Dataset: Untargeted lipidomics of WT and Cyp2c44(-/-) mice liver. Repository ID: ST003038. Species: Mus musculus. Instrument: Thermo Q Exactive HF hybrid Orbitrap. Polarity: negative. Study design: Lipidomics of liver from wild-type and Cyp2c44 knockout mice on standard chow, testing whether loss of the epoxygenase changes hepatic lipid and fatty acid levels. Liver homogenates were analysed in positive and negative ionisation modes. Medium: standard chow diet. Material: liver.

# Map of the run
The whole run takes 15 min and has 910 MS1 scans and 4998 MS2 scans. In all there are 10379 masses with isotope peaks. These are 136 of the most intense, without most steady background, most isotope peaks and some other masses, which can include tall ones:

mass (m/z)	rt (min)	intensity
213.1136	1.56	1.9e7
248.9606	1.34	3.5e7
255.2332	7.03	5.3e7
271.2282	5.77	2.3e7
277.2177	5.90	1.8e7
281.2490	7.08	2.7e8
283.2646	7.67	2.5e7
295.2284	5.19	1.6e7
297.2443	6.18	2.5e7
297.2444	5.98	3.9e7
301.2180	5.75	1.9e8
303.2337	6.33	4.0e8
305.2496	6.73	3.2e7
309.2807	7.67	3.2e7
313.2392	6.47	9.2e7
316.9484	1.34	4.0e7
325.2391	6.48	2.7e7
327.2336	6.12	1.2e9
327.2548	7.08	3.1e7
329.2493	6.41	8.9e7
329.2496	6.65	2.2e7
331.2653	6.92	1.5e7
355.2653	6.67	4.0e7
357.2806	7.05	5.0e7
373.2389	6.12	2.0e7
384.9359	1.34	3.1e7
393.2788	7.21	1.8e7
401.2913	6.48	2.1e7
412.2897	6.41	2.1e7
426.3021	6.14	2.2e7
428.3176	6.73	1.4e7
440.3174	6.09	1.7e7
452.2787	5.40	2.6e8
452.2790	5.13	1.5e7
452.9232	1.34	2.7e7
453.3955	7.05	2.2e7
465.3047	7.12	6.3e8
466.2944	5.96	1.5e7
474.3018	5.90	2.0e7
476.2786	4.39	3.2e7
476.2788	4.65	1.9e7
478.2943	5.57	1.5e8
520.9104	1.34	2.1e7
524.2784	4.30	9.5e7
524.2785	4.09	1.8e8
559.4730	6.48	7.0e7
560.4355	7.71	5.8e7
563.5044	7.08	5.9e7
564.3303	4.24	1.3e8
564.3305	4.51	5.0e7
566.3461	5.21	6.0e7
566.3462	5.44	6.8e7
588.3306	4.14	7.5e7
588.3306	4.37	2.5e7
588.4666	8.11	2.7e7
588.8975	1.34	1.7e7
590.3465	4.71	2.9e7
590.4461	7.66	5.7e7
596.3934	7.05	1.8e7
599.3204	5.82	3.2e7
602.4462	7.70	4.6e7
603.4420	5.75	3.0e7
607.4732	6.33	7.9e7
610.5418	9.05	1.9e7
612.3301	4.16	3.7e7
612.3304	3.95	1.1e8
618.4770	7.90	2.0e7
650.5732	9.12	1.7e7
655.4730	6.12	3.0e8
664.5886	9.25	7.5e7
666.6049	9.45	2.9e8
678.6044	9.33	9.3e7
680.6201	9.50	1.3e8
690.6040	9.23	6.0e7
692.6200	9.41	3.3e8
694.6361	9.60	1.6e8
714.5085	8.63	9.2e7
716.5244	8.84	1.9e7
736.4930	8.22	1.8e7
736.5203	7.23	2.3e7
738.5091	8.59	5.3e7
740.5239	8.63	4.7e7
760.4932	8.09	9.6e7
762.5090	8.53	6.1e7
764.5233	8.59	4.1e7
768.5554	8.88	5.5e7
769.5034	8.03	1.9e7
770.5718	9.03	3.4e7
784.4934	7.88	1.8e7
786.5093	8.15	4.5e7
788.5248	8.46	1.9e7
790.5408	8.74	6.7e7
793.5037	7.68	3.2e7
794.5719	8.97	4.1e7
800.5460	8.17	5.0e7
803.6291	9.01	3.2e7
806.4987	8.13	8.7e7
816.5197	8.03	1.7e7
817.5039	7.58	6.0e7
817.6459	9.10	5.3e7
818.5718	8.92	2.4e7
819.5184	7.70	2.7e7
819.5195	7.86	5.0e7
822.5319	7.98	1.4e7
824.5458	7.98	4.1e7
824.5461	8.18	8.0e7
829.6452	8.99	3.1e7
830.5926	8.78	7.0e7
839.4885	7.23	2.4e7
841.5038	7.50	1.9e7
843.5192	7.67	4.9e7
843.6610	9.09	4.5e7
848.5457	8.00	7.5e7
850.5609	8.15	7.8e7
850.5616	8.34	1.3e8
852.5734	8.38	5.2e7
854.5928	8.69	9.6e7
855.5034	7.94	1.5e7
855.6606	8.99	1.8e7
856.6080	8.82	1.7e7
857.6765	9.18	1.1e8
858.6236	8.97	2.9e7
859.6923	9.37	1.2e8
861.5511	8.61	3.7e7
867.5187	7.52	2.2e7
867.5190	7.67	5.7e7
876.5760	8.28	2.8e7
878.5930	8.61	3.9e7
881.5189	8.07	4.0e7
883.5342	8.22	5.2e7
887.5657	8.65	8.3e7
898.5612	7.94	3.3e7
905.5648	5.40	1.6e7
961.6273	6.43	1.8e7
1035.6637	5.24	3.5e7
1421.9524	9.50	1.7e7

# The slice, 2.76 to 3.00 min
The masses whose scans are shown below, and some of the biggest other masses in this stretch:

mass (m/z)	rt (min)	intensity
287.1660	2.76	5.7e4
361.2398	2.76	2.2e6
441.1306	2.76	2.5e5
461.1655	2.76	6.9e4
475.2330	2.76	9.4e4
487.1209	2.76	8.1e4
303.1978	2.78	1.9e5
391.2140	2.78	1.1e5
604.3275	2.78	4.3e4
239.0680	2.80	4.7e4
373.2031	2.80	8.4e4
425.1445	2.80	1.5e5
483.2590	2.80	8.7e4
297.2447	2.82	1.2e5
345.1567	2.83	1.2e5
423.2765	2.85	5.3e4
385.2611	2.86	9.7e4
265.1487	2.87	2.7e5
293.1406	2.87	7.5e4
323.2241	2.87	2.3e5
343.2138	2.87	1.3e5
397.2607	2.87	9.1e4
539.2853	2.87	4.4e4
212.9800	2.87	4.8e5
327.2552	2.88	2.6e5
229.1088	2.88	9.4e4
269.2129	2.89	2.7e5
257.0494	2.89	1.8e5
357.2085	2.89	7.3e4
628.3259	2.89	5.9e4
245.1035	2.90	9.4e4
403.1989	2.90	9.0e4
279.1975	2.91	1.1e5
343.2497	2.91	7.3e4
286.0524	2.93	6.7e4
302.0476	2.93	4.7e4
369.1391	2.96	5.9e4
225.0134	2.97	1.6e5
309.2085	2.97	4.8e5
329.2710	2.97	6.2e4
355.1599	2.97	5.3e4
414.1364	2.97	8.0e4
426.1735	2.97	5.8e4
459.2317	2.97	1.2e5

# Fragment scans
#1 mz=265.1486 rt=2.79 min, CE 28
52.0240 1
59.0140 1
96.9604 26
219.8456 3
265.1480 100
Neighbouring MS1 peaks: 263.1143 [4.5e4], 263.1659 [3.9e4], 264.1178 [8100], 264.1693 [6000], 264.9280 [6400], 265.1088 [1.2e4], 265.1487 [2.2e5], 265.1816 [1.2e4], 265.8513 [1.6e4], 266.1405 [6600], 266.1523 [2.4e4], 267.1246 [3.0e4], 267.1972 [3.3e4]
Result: C12H25O4S-; most likely C12H26O4S as [M-H]-. No structure assigned. Likely class: Organic sulfuric acids and derivatives.
Fragment ions:
- 265.1480 precursor
- 96.9604 HO4S-
- 59.0140 C2H3O2-

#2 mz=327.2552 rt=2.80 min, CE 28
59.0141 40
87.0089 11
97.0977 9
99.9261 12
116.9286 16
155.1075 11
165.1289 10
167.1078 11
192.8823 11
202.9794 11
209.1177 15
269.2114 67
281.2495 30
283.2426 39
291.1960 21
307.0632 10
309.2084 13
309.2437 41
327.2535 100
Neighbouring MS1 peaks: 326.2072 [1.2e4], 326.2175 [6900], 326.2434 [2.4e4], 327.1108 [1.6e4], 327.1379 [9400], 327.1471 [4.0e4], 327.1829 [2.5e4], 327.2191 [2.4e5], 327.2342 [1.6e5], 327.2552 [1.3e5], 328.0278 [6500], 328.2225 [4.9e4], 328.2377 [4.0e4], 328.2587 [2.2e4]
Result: Tentative composition C19H35O4-. The spectrum may be mixed.

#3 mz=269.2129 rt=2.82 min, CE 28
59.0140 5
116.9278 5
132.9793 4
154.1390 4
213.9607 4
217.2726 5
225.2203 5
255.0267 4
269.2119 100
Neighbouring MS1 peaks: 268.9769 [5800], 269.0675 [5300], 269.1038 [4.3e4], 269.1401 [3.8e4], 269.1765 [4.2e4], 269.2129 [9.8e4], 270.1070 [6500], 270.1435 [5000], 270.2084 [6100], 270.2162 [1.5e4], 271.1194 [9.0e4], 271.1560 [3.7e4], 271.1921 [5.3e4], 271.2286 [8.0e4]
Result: Composition C16H29O3-; not identified further. This scan alone may not settle the call. The spectrum may be mixed.

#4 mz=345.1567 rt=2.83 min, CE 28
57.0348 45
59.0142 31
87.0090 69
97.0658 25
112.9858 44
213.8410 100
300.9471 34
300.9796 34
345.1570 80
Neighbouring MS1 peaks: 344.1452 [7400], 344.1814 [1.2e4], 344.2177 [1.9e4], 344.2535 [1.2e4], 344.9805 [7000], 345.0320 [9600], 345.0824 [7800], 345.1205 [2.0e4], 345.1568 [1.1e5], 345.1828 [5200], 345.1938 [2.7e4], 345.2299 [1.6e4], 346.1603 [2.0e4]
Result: By mass alone: 97.0658 C6H9O-, 87.0090 C3H3O3-, 59.0142 C2H3O2-, 57.0348 C3H5O-.

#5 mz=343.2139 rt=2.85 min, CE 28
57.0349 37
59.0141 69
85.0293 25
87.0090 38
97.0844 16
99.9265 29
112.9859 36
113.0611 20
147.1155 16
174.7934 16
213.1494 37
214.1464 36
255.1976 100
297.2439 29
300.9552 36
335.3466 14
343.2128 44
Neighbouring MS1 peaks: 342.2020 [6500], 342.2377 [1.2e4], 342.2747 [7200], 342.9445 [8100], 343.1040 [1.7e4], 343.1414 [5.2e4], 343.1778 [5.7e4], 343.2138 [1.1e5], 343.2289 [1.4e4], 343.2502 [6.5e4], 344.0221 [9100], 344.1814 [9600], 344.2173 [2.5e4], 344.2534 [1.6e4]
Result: Tentative composition C18H31O6-. The spectrum may be mixed.
Fragment ions:
- 343.2128 precursor
- 255.1976 C15H27O3- (loss of C3H4O3)
- 213.1494 C12H21O3-
- 113.0611 C6H9O2-
- 87.0090 C3H3O3-
- 85.0293 C4H5O2-
- 59.0141 C2H3O2-
- 57.0349 C3H5O-

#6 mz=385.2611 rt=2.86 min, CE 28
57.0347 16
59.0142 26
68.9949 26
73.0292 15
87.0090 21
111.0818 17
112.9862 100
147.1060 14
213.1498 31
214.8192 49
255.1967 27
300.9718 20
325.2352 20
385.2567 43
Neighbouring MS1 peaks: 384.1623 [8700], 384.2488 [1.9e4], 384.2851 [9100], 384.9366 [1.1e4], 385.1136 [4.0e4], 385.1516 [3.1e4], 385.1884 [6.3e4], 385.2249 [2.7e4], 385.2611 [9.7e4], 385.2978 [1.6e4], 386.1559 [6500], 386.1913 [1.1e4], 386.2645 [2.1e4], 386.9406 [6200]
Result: By mass alone: 111.0818 C7H11O-, 87.0090 C3H3O3-, 73.0292 C3H5O2-, 59.0142 C2H3O2-, 57.0347 C3H5O-. The spectrum may be mixed.

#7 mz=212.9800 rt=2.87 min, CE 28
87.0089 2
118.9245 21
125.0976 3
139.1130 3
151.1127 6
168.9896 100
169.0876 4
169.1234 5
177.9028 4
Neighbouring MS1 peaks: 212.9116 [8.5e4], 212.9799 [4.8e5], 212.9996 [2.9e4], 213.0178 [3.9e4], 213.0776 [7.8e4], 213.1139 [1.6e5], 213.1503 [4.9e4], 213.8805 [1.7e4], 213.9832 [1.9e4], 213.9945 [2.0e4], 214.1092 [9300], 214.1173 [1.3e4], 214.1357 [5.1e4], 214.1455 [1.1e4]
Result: Likely PFBA, O=C(O)C(F)(F)C(F)(F)C(F)(F)F or a close isomer (C4HF7O2, [M-H]-).
Fragment ions:
- 168.9896 C3F7- (loss of CO2)
Structure candidates for C4HF7O2 [M-H]-, most likely first:
- PFBA, O=C(O)C(F)(F)C(F)(F)C(F)(F)F, p=0.48
- none of these, p=0.52

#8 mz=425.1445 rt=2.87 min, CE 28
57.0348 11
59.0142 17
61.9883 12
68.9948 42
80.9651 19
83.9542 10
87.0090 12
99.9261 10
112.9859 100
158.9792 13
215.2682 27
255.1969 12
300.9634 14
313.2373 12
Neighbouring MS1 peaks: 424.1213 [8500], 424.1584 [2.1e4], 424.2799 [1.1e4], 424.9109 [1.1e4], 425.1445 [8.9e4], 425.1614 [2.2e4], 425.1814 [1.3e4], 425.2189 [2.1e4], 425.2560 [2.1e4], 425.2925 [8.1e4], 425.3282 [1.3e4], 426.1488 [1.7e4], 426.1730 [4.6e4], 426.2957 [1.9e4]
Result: By mass alone: 87.0090 C3H3O3-, 59.0142 C2H3O2-, 57.0348 C3H5O-. The spectrum may be mixed.

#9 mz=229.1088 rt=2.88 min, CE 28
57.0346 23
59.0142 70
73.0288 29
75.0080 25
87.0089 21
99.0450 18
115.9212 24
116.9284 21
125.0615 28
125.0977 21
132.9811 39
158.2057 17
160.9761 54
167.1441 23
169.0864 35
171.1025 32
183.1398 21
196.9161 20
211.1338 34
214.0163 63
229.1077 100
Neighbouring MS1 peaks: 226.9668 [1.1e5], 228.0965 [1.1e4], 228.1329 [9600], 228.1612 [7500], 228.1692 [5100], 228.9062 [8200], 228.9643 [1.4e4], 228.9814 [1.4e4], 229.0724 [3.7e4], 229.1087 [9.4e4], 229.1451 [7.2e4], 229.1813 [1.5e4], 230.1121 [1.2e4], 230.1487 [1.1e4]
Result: Tentative composition C11H17O5-. The spectrum may be mixed.

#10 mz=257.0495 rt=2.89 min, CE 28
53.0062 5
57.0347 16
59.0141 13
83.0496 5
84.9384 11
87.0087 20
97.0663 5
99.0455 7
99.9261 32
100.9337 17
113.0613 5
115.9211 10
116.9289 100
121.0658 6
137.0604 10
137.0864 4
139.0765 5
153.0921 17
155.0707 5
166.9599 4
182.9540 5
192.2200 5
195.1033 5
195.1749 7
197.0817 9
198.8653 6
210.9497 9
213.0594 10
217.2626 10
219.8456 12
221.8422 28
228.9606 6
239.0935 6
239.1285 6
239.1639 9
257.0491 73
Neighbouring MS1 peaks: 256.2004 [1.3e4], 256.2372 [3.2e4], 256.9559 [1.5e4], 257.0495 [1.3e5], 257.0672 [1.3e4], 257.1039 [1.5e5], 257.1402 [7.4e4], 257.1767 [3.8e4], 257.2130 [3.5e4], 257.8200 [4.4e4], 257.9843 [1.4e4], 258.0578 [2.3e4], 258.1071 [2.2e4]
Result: By mass alone: 121.0658 C8H9O-, 99.0455 C5H7O2-, 97.0663 C6H9O-, 87.0087 C3H3O3-, 59.0141 C2H3O2-, 57.0347 C3H5O-. The spectrum may be mixed.

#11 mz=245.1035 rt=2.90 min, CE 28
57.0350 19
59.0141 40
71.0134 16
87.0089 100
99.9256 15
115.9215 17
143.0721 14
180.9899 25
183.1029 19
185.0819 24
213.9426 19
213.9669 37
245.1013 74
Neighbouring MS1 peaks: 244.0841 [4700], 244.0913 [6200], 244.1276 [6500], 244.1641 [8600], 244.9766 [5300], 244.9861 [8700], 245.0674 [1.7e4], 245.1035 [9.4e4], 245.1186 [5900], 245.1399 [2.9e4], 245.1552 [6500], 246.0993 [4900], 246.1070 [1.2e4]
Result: Neutral losses: C2H4O2 to 185.0819. By mass alone: 143.0721 C7H11O3-, 87.0089 C3H3O3-, 71.0134 C3H3O2-, 59.0141 C2H3O2-, 57.0350 C3H5O-.

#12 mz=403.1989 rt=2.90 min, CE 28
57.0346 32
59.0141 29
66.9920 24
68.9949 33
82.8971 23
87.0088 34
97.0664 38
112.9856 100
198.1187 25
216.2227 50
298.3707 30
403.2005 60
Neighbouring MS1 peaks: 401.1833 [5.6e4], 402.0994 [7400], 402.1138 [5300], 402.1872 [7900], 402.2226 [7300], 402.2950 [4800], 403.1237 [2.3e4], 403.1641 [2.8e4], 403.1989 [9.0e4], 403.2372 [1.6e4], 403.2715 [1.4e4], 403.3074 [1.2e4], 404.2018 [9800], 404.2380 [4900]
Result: By mass alone: 97.0664 C6H9O-, 87.0088 C3H3O3-, 59.0141 C2H3O2-, 57.0346 C3H5O-. The spectrum may be mixed.

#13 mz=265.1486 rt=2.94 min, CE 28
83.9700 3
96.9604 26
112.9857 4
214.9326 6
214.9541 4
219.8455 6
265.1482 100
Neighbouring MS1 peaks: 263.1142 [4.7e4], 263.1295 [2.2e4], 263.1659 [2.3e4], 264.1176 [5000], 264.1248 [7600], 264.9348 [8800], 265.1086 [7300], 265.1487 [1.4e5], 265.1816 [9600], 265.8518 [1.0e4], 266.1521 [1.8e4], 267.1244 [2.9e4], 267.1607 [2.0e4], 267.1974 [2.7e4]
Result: Likely Dodecyl sulfate, CCCCCCCCCCCCOS(=O)(=O)O or a close isomer (C12H26O4S, [M-H]-). Likely class: Organic sulfuric acids and derivatives. This scan alone may not settle the call.
Fragment ions:
- 265.1482 precursor
- 96.9604 HO4S-

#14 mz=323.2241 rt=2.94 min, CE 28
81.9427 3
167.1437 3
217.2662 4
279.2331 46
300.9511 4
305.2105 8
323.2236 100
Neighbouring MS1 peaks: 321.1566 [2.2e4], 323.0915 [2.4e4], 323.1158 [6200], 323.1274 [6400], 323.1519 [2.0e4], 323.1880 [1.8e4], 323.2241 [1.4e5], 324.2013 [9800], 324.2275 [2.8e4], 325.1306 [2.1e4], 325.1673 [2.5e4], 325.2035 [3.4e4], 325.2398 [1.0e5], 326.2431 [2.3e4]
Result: Tentative composition C19H31O4-.
Fragment ions:
- 323.2236 precursor
- 279.2331 C18H31O2- (loss of CO2)
- 167.1437 C11H19O-

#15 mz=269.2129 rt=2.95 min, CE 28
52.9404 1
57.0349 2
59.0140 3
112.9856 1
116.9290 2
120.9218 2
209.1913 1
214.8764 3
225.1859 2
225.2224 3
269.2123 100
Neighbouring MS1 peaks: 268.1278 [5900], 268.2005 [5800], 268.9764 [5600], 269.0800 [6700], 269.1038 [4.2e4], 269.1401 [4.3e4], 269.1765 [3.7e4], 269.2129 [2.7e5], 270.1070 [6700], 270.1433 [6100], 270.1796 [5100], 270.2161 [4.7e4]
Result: Tentative composition C16H29O3-.
Fragment ions:
- 269.2123 precursor
- 225.2224 C15H29O- (loss of CO2)
- 225.1859 C14H25O2- (loss of C2H4O)
- 209.1913 C14H25O- (loss of C2H4O2)
- 59.0140 C2H3O2-
- 57.0349 C3H5O-

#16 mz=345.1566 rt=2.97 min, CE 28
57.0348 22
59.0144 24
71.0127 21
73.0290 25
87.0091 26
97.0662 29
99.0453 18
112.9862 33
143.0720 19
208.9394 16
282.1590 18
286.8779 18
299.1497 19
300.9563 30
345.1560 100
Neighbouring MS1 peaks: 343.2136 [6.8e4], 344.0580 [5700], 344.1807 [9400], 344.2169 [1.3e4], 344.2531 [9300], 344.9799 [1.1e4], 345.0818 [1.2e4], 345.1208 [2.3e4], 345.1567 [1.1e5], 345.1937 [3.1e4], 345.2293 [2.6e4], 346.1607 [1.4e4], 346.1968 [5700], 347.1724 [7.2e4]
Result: Tentative composition C16H25O8-. The call may need more than this one scan. The spectrum may be mixed.
Fragment ions:
- 345.1560 precursor
- 299.1497 C15H23O6- (loss of CH2O2)
- 143.0720 C7H11O3-
- 99.0453 C5H7O2-
- 97.0662 C6H9O-
- 87.0091 C3H3O3-
- 73.0290 C3H5O2-
- 59.0144 C2H3O2-
- 57.0348 C3H5O-

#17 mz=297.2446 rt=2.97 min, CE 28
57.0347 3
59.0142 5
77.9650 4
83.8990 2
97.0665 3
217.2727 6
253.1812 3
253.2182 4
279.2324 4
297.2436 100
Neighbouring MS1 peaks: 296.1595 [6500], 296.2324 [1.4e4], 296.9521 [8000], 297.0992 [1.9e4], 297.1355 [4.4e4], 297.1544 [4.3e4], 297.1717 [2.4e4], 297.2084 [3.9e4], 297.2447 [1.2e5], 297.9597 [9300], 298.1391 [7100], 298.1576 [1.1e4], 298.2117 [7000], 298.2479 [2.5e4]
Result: Composition C18H33O3-; not identified further. The spectrum may be mixed.
Fragment ions:
- 297.2436 precursor
- 279.2324 C18H31O2- (loss of H2O)
- 253.2182 C16H29O2- (loss of C2H4O)
- 253.1812 C15H25O3- (loss of C3H8)
- 97.0665 C6H9O-
- 59.0142 C2H3O2-
- 57.0347 C3H5O-

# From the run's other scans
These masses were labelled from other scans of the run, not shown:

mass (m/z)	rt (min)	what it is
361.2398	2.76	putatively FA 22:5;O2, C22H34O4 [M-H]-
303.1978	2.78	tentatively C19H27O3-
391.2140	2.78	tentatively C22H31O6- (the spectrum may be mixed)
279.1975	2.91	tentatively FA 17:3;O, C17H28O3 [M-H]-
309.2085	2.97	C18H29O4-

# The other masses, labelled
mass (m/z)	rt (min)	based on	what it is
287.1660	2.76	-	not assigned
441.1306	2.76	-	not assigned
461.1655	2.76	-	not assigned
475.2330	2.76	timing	probably [M+CF3COO]- of the molecule that gives 361.2398 (putatively FA 22:5;O2)
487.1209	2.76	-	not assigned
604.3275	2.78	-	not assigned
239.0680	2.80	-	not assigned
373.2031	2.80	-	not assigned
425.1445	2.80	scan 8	not assigned
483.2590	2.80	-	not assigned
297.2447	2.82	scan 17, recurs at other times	C18H33O3- (the spectrum may be mixed) (perhaps background, or a peak's tail)
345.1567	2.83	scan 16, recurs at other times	tentatively C16H25O8- (the spectrum may be mixed) (perhaps background, or a peak's tail)
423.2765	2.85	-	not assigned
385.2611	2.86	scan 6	not assigned
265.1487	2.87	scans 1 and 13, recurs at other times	likely Dodecyl sulfate or an isomer, C12H26O4S [M-H]-, usually a lab contaminant (perhaps background, or a peak's tail)
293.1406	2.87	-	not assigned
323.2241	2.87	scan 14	tentatively C19H31O4-
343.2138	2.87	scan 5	tentatively C18H31O6- (the spectrum may be mixed)
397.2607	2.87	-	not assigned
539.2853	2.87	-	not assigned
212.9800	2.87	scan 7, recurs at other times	likely PFBA or an isomer, C4HF7O2 [M-H]-, usually a lab contaminant (perhaps background, or a peak's tail)
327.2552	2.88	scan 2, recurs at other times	tentatively C19H35O4- (the spectrum may be mixed) (perhaps background, or a peak's tail)
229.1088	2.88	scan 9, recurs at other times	tentatively C11H17O5- (the spectrum may be mixed) (perhaps background, or a peak's tail)
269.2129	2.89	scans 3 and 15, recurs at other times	probably C16H29O3- (the spectrum may be mixed) (perhaps background, or a peak's tail)
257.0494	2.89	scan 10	not assigned
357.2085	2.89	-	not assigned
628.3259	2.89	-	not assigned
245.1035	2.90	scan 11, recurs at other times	not assigned (perhaps background, or a peak's tail)
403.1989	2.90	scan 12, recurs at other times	not assigned (perhaps background, or a peak's tail)
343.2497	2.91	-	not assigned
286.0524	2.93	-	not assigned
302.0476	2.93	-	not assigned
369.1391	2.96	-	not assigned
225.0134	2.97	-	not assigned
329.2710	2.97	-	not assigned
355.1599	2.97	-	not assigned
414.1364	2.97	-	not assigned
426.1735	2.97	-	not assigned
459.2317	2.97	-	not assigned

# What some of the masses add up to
- At 2.76 min, 2 masses probably come from one molecule, putatively FA 22:5;O2 (C22H34O4): 361.2398 [M-H]- and 475.2330 [M+CF3COO]-.